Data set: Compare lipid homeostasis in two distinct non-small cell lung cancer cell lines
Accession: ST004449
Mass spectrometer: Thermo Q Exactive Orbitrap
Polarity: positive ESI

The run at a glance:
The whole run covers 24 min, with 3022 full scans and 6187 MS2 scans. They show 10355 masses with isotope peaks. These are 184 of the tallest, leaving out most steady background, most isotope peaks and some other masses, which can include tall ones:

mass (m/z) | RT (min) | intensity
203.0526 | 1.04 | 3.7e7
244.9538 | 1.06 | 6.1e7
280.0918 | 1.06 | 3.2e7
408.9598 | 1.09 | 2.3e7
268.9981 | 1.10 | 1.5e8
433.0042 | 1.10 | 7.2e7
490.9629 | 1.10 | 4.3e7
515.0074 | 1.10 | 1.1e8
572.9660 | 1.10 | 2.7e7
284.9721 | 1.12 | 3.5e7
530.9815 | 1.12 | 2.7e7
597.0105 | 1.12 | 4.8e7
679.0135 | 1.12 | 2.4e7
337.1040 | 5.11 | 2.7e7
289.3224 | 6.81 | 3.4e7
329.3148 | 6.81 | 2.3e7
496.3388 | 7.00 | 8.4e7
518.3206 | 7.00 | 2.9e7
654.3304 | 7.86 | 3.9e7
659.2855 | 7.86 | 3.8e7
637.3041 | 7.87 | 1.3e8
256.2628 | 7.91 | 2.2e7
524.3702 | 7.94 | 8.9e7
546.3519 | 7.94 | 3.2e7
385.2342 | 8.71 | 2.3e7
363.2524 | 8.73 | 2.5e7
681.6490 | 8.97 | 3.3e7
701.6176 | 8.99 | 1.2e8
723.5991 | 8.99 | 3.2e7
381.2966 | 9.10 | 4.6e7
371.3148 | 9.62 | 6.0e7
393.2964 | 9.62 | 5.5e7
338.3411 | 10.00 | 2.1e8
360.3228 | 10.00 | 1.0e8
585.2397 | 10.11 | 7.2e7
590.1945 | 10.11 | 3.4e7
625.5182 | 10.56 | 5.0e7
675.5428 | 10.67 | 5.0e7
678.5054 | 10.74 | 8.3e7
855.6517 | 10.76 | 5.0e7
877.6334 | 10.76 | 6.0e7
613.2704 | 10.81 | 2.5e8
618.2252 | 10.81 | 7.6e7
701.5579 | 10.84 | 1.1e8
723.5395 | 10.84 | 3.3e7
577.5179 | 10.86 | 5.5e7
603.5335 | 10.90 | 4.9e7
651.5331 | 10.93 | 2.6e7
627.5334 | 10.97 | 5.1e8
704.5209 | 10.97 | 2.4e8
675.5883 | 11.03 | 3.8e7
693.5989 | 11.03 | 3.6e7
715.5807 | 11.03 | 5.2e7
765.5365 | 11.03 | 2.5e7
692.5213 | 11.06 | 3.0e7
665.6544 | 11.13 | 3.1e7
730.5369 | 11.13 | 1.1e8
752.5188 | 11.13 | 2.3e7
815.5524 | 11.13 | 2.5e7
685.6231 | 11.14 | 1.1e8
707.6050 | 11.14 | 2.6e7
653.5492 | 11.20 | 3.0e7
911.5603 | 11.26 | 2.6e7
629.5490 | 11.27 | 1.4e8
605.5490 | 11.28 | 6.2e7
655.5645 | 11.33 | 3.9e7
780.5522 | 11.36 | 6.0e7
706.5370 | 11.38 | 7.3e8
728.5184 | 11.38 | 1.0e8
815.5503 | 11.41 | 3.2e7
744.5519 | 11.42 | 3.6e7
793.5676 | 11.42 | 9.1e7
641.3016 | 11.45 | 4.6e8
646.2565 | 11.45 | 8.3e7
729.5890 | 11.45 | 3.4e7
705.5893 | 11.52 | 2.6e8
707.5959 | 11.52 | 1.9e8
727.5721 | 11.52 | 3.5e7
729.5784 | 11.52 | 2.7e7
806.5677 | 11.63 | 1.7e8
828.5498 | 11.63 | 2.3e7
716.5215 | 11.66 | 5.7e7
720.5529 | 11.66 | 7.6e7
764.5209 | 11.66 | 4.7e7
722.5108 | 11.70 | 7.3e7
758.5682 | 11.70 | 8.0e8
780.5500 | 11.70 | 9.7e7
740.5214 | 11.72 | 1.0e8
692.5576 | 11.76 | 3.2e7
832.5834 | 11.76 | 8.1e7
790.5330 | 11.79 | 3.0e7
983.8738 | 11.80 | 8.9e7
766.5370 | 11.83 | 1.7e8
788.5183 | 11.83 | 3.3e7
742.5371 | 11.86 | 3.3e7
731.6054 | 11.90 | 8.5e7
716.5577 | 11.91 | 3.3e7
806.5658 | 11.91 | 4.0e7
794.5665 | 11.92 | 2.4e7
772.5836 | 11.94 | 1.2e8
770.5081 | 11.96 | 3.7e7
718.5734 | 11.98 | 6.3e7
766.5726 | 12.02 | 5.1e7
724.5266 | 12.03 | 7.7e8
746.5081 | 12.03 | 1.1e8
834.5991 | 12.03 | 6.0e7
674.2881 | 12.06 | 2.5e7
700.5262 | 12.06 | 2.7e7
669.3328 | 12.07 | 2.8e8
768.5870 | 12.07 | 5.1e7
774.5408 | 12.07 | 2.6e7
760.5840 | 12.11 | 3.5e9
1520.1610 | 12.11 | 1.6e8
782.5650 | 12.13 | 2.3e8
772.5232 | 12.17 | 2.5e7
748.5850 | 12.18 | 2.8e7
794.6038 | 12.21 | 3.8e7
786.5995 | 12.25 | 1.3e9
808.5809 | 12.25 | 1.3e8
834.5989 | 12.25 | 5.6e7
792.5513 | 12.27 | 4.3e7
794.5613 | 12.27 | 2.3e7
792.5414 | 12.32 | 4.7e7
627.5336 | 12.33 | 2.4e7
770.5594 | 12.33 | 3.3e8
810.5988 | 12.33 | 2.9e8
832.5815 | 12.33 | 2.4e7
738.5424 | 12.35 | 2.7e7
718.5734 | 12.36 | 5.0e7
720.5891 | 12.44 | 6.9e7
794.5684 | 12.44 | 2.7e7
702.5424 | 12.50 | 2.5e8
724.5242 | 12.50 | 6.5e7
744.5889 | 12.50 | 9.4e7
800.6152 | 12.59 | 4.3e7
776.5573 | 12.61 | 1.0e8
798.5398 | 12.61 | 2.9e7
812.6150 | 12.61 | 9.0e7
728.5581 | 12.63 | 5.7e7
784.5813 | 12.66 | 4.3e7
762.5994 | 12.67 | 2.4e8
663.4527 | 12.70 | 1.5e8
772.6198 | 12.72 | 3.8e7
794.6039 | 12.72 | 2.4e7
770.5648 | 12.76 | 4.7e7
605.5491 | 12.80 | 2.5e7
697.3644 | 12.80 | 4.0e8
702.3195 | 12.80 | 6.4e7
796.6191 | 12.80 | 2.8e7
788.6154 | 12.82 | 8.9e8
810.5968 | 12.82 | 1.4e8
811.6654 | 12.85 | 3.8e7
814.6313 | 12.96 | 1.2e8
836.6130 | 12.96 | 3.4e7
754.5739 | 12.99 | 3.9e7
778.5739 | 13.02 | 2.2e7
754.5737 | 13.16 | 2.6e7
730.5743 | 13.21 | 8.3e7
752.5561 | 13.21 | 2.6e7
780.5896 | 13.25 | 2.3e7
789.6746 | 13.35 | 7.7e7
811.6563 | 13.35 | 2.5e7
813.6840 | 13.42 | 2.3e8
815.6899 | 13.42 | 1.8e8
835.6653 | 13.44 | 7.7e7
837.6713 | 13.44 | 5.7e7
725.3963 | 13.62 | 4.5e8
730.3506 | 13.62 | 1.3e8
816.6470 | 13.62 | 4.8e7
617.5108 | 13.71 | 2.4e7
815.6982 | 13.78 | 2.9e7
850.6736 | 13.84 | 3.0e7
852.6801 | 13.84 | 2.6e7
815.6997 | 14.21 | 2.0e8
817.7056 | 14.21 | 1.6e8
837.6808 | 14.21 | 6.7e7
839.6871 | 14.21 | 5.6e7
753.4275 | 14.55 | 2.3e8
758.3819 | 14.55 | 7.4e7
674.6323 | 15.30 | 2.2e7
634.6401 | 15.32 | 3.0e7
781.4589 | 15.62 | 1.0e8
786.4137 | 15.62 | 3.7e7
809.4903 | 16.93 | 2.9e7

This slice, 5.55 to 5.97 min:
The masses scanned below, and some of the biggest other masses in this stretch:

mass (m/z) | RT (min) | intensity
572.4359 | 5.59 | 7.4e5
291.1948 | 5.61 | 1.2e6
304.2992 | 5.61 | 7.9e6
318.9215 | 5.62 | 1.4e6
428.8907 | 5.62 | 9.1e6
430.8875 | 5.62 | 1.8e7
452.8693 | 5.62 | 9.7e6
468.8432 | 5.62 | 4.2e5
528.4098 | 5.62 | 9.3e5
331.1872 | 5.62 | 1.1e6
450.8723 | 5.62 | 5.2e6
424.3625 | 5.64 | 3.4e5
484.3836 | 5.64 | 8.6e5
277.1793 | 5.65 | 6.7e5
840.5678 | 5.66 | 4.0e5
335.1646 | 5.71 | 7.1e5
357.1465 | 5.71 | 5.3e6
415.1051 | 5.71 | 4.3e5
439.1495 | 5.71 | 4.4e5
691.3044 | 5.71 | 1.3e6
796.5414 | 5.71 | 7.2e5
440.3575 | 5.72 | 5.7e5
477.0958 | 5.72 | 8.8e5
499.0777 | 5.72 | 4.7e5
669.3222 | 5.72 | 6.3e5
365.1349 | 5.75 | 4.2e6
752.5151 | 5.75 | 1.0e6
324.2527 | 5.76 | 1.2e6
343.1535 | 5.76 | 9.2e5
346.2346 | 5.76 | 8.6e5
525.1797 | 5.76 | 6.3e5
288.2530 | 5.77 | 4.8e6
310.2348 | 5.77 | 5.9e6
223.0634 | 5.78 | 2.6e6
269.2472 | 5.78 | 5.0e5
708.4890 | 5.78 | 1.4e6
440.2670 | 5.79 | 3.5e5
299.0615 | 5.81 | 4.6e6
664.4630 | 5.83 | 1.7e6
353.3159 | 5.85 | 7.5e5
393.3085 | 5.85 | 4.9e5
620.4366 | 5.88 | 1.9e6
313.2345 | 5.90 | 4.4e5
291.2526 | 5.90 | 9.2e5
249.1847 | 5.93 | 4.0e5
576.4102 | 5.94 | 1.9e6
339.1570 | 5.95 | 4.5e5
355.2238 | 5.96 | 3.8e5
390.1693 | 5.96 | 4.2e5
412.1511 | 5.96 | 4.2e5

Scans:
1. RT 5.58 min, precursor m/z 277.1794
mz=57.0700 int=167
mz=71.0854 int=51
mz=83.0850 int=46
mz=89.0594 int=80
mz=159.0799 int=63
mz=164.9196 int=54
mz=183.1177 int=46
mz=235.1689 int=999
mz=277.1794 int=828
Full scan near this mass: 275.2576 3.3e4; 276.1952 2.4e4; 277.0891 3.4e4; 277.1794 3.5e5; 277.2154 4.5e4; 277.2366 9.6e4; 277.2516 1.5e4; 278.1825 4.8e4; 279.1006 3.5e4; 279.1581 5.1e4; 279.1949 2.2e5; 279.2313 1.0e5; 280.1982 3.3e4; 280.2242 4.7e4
Tentative composition C17H25O3+.
Assigned peaks:
277.1794: C17H25O3+ (precursor)
235.1689: C15H23O2+
159.0799: C11H11O+
83.0850: C6H11+
71.0854: C5H11+
57.0700: C4H9+

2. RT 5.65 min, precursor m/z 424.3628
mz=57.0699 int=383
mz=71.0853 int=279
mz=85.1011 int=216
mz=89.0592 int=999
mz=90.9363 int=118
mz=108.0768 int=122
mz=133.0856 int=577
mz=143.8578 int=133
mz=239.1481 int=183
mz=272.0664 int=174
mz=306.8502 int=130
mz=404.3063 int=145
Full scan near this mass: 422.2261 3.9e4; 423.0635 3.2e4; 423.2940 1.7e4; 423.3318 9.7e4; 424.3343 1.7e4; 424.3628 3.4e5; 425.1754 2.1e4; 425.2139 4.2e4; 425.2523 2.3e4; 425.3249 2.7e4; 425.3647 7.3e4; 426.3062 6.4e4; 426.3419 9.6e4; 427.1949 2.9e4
Likely Laureth-5, CCCCCCCCCCCCOCCOCCOCCOCCOCCO or a close isomer (C22H46O6, [M+NH4]+). Likely class: Organooxygen compounds.
Assigned peaks:
239.1481: C10H23O6+
85.1011: C6H13+
71.0853: C5H11+
57.0699: C4H9+

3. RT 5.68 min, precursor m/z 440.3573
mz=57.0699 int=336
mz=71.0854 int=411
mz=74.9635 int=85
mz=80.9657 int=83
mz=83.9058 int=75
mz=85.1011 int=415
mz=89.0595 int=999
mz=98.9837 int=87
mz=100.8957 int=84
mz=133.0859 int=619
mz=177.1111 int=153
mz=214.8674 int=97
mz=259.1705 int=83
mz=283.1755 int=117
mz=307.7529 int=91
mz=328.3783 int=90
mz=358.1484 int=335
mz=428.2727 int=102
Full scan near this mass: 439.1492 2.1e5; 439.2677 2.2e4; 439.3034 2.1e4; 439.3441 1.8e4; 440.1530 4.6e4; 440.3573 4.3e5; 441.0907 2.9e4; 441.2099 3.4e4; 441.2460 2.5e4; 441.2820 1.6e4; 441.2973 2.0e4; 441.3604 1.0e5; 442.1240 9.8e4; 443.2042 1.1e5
Tentatively CCCCCCCCCCOCCOCCOCCOCCOCCOCCO or a related isomer (C22H46O7, [M+NH4]+).
Assigned peaks:
283.1755: C12H27O7+
177.1111: C8H17O4+
133.0859: C6H13O3+
89.0595: C4H9O2+
85.1011: C6H13+
71.0854: C5H11+
57.0699: C4H9+

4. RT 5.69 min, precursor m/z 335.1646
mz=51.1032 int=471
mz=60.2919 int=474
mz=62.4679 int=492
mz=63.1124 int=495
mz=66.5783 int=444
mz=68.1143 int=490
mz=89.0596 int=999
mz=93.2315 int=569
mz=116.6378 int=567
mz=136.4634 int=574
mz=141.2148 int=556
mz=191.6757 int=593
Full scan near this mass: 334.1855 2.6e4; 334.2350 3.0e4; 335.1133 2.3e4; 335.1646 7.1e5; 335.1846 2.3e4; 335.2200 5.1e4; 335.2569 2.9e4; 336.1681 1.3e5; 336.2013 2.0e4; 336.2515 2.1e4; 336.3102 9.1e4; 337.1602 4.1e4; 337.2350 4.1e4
Tentative composition C17H28NaO3S+. A better scan would help confirm this. Some main peaks are unassigned, so the spectrum may be mixed.

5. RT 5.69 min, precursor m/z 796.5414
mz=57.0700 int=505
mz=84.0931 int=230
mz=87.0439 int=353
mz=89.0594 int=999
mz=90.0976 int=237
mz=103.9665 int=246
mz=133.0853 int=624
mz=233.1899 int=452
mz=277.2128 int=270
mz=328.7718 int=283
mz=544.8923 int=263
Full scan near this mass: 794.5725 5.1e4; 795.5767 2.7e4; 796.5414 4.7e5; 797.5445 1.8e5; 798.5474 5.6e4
Ion C40H78NO14+, likely [M+NH4]+ of C40H74O14; structure open.
Assigned peaks:
233.1899: C16H25O+
133.0853: C6H13O3+
89.0594: C4H9O2+
87.0439: C4H7O2+
57.0700: C4H9+
Structure candidates for C40H74O14 [M+NH4]+, most likely first:
0.49 Triton X-100.13, CC(C)(C)CC(C)(C)c1ccc(OCCOCCOCCOCCOCCOCCOCCOCCOCCOCCOCCOCCOCCO)cc1
0.20 CCCCCCCCc1ccc(OCCOCCOCCOCCOCCOCCOCCOCCOCCOCCOCCOCCOCCO)cc1
0.31 other

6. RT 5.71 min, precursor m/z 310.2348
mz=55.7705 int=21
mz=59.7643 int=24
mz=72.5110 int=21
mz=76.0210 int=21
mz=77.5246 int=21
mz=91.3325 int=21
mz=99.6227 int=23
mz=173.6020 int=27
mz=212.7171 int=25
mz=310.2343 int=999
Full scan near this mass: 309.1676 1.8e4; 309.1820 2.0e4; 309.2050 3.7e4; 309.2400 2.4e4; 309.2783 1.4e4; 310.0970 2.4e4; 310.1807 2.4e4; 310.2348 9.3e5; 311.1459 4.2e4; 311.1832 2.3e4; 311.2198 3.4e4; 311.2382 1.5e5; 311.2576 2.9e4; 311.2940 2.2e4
Ion formula C16H33NNaO3+; adduct and structure open. Another ion of the same compound would help confirm this.

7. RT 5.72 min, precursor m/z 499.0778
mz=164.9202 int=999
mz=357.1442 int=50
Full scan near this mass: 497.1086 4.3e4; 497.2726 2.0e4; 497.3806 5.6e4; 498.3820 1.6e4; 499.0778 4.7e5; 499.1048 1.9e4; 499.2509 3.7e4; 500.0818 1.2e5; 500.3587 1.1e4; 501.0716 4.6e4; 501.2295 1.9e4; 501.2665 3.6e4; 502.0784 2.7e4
Reads as inorganic or metal-containing ion.

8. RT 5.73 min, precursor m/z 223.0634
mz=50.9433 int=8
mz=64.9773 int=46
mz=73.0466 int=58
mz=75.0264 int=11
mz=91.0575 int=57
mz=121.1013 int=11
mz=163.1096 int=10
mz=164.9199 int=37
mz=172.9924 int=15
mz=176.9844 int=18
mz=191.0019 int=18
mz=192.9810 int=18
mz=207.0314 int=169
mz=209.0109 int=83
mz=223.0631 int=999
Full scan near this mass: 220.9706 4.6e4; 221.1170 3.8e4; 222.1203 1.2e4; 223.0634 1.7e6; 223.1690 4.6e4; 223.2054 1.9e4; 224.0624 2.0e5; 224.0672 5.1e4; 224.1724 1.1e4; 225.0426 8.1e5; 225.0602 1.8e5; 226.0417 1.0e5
Reads as siloxane background ion.

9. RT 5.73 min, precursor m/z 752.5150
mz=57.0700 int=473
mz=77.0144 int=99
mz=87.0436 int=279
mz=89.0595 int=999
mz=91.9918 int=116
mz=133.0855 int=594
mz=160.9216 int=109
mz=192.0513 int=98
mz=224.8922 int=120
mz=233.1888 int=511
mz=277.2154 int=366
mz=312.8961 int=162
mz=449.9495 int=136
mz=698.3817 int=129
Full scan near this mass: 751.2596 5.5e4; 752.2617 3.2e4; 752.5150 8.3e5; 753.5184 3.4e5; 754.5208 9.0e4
[M+NH4]+ of C38H70O13, probably CC(C)(C)CC(C)(C)c1ccc(OCCOCCOCCOCCOCCOCCOCCOCCOCCOCCOCCOCCO)cc1. Likely class: Benzene and substituted derivatives.
Assigned peaks:
277.2154: C18H29O2+ (piece *CCOCCOc1ccc(C(C)(C)CC(C)(C)C)cc1)
233.1888: C16H25O+ (piece *CCOc1ccc(C(C)(C)CC(C)(C)C)cc1)
133.0855: C6H13O3+ (piece *CCOCCOCCO)
89.0595: C4H9O2+ (piece *CCOCCO)
87.0436: C4H7O2+
57.0700: C4H9+ (piece *C(C)(C)C)
Structure candidates for C38H70O13 [M+NH4]+, most likely first:
0.72 CC(C)(C)CC(C)(C)c1ccc(OCCOCCOCCOCCOCCOCCOCCOCCOCCOCCOCCOCCO)cc1
0.04 CCCCCCCCc1ccc(OCCOCCOCCOCCOCCOCCOCCOCCOCCOCCOCCOCCO)cc1
0.24 other

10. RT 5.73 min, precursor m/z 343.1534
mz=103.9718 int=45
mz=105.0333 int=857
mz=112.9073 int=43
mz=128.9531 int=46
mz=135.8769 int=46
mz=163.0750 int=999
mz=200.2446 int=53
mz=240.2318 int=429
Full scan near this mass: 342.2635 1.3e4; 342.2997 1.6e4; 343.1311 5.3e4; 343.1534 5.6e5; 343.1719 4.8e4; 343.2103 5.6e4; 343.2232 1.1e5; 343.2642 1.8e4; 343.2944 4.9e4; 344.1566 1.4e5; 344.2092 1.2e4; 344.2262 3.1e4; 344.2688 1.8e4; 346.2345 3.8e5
Tentatively Di(propylene glycol) dibenzoate, CC(COCC(C)OC(=O)c1ccccc1)OC(=O)c1ccccc1 (C20H22O5, [M+H]+).
Assigned peaks:
163.0750: C10H11O2+
105.0333: C7H5O+
Structure candidates for C20H22O5 [M+H]+, most likely first:
0.58 Di(propylene glycol) dibenzoate, CC(COCC(C)OC(=O)c1ccccc1)OC(=O)c1ccccc1
0.11 2-(2-benzoyloxypropoxy)propyl benzoate, CC(COC(=O)c1ccccc1)OCC(C)OC(=O)c1ccccc1
0.10 3-(3-benzoyloxypropoxy)propyl benzoate, O=C(OCCCOCCCOC(=O)c1ccccc1)c1ccccc1
0.09 2-(1-benzoyloxypropan-2-yloxy)propyl benzoate, CC(COC(=O)c1ccccc1)OC(C)COC(=O)c1ccccc1
0.12 other

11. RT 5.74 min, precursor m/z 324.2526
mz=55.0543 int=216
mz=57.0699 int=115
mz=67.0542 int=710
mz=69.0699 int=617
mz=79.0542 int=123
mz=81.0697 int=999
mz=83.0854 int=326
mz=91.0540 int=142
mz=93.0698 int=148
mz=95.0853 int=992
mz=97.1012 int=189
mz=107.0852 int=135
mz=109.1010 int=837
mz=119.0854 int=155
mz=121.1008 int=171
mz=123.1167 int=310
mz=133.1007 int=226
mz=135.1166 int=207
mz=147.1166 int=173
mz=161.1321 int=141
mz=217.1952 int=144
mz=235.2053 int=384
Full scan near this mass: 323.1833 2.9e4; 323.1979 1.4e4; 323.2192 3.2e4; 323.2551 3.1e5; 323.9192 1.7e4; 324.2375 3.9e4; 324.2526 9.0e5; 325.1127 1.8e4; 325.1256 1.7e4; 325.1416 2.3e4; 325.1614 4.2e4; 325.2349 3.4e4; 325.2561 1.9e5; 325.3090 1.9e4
Ion formula C19H34NO3+; adduct and structure open.
Assigned peaks:
235.2053: C16H27O+
217.1952: C16H25+
161.1321: C12H17+
147.1166: C11H15+
135.1166: C10H15+
133.1007: C10H13+
123.1167: C9H15+
121.1008: C9H13+
119.0854: C9H11+
109.1010: C8H13+
107.0852: C8H11+
97.1012: C7H13+
95.0853: C7H11+
93.0698: C7H9+
91.0540: C7H7+
83.0854: C6H11+
81.0697: C6H9+
79.0542: C6H7+
69.0699: C5H9+
67.0542: C5H7+
57.0699: C4H9+
55.0543: C4H7+

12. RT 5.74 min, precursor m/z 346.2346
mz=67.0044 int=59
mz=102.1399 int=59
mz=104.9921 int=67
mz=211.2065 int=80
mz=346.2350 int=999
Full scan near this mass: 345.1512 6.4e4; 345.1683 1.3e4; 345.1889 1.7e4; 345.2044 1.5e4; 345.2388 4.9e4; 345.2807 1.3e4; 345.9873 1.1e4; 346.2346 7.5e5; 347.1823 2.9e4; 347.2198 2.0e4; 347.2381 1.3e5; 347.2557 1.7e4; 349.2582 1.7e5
Ion formula C19H33NNaO3+; adduct and structure open. Another ion of the same compound would help confirm this.

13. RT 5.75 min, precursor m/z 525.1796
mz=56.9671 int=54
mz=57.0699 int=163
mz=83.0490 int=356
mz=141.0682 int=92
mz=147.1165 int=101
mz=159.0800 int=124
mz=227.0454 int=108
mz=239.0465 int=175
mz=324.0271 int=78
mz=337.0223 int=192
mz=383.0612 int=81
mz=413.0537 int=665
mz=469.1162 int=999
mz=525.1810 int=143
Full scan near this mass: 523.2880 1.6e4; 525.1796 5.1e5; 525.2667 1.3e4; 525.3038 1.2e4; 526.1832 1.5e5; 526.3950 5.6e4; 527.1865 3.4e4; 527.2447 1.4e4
Tentative composition C25H35O8P2+.
Assigned peaks:
525.1810: C25H35O8P2+ (precursor)
469.1162: C21H27O8P2+
413.0537: C17H19O8P2+
337.0223: C11H15O8P2+
239.0465: C11H12O4P+
227.0454: C10H12O4P+
159.0800: C11H11O+
147.1165: C11H15+
83.0490: C5H7O+
57.0699: C4H9+
Structure candidates for C25H34O8P2 [M+H]+, most likely first:
0.13 CC(C)(C)c1ccc(OP2(=O)OCC3(COP(=O)(Oc4ccccc4)OC3)CO2)c(C(C)(C)C)c1 (in silico)
0.87 other

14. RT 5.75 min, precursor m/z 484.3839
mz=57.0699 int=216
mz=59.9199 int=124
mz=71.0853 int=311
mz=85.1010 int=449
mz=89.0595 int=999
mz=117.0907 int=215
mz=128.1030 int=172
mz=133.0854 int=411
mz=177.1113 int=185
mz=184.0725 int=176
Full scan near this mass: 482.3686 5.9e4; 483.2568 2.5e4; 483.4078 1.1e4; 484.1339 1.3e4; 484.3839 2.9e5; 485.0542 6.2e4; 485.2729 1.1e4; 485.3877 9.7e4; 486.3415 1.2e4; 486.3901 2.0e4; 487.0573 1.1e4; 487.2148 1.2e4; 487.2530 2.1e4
Tentatively CCCCCCCCCCOCCOCCOCCOCCOCCOCCOCCO or a related isomer (C24H50O8, [M+NH4]+).
Assigned peaks:
177.1113: C8H17O4+
133.0854: C6H13O3+
117.0907: C6H13O2+
89.0595: C4H9O2+
85.1010: C6H13+
71.0853: C5H11+
57.0699: C4H9+

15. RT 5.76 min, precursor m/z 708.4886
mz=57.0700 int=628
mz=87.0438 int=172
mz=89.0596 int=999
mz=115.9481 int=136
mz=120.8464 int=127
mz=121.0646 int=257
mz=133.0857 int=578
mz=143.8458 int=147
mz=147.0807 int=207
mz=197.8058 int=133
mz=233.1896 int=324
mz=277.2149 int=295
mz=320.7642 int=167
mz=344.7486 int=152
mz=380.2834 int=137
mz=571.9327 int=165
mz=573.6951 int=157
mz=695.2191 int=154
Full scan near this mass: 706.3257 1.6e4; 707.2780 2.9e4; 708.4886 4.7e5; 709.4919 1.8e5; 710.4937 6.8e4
[M+NH4]+ of C36H66O12, probably Octoxynol-11, CC(C)(C)CC(C)(C)c1ccc(OCCOCCOCCOCCOCCOCCOCCOCCOCCOCCOCCO)cc1.
Assigned peaks:
277.2149: C18H29O2+ (piece *CCOCCOc1ccc(C(C)(C)CC(C)(C)C)cc1)
233.1896: C16H25O+ (piece *CCOc1ccc(C(C)(C)CC(C)(C)C)cc1)
147.0807: C10H11O+
133.0857: C6H13O3+ (piece *CCOCCOCCO)
121.0646: C8H9O+
89.0596: C4H9O2+ (piece *CCOCCO)
87.0438: C4H7O2+
57.0700: C4H9+ (piece *C(C)(C)C)
Structure candidates for C36H66O12 [M+NH4]+, most likely first:
0.72 Octoxynol-11, CC(C)(C)CC(C)(C)c1ccc(OCCOCCOCCOCCOCCOCCOCCOCCOCCOCCOCCO)cc1
0.03 CCCCCCCCc1ccc(OCCOCCOCCOCCOCCOCCOCCOCCOCCOCCOCCO)cc1
0.25 other

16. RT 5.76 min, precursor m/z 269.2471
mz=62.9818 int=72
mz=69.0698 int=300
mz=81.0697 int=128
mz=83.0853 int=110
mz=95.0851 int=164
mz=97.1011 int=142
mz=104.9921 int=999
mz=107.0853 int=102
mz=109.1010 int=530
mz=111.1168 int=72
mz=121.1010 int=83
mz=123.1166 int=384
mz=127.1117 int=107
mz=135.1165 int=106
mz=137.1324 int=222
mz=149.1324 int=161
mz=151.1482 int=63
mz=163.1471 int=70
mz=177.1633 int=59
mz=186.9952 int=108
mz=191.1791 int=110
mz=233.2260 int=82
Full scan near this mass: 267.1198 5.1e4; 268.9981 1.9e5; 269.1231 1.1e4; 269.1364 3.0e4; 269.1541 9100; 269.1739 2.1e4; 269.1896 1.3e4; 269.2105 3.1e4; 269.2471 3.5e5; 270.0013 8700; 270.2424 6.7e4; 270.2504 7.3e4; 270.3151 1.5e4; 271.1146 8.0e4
Ion C17H33O2+, likely [M+H]+ of C17H32O2; structure open.
Assigned peaks:
233.2260: C17H29+
191.1791: C14H23+
151.1482: C11H19+
137.1324: C10H17+
135.1165: C10H15+
127.1117: C8H15O+
123.1166: C9H15+
121.1010: C9H13+
111.1168: C8H15+
109.1010: C8H13+
107.0853: C8H11+
97.1011: C7H13+
95.0851: C7H11+
83.0853: C6H11+
81.0697: C6H9+
69.0698: C5H9+

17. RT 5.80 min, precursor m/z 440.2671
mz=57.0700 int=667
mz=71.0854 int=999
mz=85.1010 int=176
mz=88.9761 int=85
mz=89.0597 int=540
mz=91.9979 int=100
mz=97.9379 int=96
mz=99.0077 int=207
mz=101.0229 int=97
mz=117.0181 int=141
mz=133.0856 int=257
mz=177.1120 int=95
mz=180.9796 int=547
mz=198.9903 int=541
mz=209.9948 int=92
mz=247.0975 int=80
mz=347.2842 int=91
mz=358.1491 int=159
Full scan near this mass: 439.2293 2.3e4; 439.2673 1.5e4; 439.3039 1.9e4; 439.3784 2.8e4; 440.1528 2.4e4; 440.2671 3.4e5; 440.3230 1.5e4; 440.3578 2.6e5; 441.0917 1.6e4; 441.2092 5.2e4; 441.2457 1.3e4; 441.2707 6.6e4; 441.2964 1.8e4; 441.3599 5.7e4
Level 3: C20H38O7S | [M+NH4]+ | Docusate or isomer | CCCCC(CC)COC(=O)CC(C(=O)OCC(CC)CCCC)S(=O)(=O)O.
Assigned peaks:
198.9903: C4H7O7S+
180.9796: C4H5O6S+
117.0181: C4H5O4+
101.0229: C4H5O3+
99.0077: C4H3O3+
71.0854: C5H11+
57.0700: C4H9+

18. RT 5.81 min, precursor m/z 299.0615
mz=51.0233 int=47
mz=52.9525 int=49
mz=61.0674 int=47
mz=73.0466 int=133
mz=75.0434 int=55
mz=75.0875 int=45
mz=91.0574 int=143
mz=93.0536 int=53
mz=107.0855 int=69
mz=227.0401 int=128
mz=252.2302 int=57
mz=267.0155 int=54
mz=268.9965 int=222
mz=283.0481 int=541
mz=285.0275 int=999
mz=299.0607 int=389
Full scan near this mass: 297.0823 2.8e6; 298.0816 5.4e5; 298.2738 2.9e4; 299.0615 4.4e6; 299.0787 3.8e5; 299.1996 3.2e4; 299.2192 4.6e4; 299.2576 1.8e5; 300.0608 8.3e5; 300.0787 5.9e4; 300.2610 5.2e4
Fragments with one fitting formula: 75.0434 C3H7O2+. Formula: undetermined. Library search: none.

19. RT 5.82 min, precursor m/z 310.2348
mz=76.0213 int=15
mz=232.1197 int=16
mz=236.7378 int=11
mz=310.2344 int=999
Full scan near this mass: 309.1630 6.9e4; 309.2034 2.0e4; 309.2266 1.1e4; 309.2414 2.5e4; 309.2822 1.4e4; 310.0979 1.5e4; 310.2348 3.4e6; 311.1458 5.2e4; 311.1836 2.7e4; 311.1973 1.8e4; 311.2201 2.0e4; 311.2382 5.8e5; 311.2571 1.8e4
Ion formula C16H33NNaO3+; adduct and structure open. Another ion of the same compound would help confirm this.

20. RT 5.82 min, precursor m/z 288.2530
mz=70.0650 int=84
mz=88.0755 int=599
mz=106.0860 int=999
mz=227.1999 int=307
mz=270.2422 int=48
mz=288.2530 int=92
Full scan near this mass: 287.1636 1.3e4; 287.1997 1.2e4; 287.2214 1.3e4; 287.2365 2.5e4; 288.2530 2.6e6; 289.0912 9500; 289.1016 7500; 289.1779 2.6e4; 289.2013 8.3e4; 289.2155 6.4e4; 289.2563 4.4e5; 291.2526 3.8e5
Level 2: Lauryl diethanolamide | C16H33NO3 | [M+H]+ | CCCCCCCCCCCC(=O)N(CCO)CCO Chain, branch and double-bond positions are not determined.
Assigned peaks:
288.2530: C16H34NO3+ (precursor)
270.2422: C16H32NO2+
227.1999: C14H27O2+
106.0860: C4H12NO2+
88.0755: C4H10NO+
70.0650: C4H8N+

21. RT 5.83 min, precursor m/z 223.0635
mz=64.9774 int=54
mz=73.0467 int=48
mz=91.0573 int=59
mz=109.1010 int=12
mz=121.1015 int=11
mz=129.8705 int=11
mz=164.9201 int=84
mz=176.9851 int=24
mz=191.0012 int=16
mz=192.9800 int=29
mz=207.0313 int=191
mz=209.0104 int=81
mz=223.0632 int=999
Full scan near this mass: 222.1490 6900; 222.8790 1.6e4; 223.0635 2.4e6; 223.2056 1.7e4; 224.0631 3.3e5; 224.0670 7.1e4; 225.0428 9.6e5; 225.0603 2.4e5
Reads as siloxane background ion.

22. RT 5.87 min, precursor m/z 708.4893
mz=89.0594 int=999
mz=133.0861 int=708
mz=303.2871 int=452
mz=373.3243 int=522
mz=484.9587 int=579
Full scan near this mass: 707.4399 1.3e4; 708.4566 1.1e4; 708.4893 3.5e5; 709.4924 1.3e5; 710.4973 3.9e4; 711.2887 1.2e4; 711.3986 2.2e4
[M+NH4]+ of C36H66O12, probably Octoxynol-11, CC(C)(C)CC(C)(C)c1ccc(OCCOCCOCCOCCOCCOCCOCCOCCOCCOCCOCCO)cc1. A better scan would help confirm this.
Assigned peaks:
133.0861: C6H13O3+ (piece *CCOCCOCCO)
89.0594: C4H9O2+ (piece *CCOCCO)
Structure candidates for C36H66O12 [M+NH4]+, most likely first:
0.71 Octoxynol-11, CC(C)(C)CC(C)(C)c1ccc(OCCOCCOCCOCCOCCOCCOCCOCCOCCOCCOCCO)cc1
0.03 CCCCCCCCc1ccc(OCCOCCOCCOCCOCCOCCOCCOCCOCCOCCOCCO)cc1
0.26 other

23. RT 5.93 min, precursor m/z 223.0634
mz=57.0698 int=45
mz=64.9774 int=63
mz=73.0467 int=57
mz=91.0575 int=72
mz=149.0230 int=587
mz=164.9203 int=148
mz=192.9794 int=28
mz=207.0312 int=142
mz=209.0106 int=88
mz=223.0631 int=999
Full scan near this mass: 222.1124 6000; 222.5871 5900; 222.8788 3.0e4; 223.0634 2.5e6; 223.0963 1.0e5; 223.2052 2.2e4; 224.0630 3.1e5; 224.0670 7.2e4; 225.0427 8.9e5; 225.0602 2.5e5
Reads as siloxane background ion. A better scan would help confirm this.

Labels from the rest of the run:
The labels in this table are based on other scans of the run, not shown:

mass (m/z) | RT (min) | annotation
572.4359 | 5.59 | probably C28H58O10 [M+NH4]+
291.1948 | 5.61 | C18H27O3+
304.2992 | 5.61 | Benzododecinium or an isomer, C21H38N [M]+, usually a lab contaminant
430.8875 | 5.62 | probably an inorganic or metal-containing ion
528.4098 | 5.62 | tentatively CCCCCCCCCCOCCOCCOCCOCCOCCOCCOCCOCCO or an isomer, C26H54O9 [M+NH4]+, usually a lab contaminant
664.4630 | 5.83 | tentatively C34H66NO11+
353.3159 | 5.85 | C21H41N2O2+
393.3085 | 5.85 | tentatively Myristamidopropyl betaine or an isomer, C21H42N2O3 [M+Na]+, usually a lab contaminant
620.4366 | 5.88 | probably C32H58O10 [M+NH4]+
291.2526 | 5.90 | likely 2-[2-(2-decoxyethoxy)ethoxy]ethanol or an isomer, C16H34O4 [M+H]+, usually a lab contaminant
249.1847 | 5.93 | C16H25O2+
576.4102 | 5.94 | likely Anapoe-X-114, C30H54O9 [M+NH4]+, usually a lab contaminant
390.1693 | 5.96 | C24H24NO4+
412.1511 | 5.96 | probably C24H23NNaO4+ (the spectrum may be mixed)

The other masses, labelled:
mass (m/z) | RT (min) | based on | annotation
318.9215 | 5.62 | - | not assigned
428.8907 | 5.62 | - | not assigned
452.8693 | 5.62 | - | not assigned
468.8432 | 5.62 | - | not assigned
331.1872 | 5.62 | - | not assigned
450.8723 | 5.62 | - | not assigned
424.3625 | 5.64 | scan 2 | likely Laureth-5 or an isomer, C22H46O6 [M+NH4]+, usually a lab contaminant
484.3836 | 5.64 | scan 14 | tentatively CCCCCCCCCCOCCOCCOCCOCCOCCOCCOCCO or an isomer, C24H50O8 [M+NH4]+, usually a lab contaminant
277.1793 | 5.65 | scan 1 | tentatively C17H25O3+
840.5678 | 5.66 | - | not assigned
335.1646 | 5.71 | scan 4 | tentatively C17H28NaO3S+ (the spectrum may be mixed)
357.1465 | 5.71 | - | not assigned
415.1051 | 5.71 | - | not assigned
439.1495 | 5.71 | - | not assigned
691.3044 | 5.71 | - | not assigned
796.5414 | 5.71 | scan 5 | probably C40H74O14 [M+NH4]+
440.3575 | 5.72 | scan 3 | tentatively CCCCCCCCCCOCCOCCOCCOCCOCCOCCO or an isomer, C22H46O7 [M+NH4]+, usually a lab contaminant
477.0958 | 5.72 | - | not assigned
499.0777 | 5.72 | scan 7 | probably an inorganic or metal-containing ion
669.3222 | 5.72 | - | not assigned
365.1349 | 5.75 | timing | probably [M+Na]+ of the molecule that gives 343.1535 (tentatively Di(propylene glycol) dibenzoate), usually a lab contaminant
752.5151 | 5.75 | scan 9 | likely CC(C)(C)CC(C)(C)c1ccc(OCCOCCOCCOCCOCCOCCOCCOCCOCCOCCOCCOCCO)cc1, C38H70O13 [M+NH4]+, usually a lab contaminant
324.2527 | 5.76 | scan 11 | C19H34NO3+
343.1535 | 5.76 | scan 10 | tentatively Di(propylene glycol) dibenzoate, C20H22O5 [M+H]+, usually a lab contaminant
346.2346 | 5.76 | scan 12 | probably C19H33NNaO3+
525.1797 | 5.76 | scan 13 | tentatively C25H35O8P2+
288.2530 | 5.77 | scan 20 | putatively Lauryl diethanolamide or an isomer, C16H33NO3 [M+H]+, usually a lab contaminant
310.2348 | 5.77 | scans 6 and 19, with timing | probably [M+Na]+ of the molecule that gives 288.2530 (putatively Lauryl diethanolamide or an isomer), usually a lab contaminant
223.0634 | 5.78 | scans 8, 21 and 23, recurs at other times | probably a siloxane background ion (perhaps background, or a peak's tail)
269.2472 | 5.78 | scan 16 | probably C17H32O2 [M+H]+
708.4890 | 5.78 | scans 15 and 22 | likely Octoxynol-11, C36H66O12 [M+NH4]+, usually a lab contaminant
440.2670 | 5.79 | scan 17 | tentatively Docusate or an isomer, C20H38O7S [M+NH4]+, usually a lab contaminant
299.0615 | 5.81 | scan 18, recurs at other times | not assigned (perhaps background, or a peak's tail)
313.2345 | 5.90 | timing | probably [M+Na]+ of the molecule that gives 291.2526 (likely 2-[2-(2-decoxyethoxy)ethoxy]ethanol or an isomer), usually a lab contaminant
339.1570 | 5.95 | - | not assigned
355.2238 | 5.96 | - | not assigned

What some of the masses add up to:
- At 5.76 min, 2 masses probably come from one molecule, tentatively Di(propylene glycol) dibenzoate (C20H22O5), usually a lab contaminant: 343.1535 [M+H]+ and 365.1349 [M+Na]+.
- At 5.77 min, 2 masses probably come from one molecule, putatively Lauryl diethanolamide or an isomer (C16H33NO3), usually a lab contaminant: 288.2530 [M+H]+ and 310.2348 [M+Na]+.
- At 5.90 min, 2 masses probably come from one molecule, likely 2-[2-(2-decoxyethoxy)ethoxy]ethanol or an isomer (C16H34O4), usually a lab contaminant: 291.2526 [M+H]+ and 313.2345 [M+Na]+.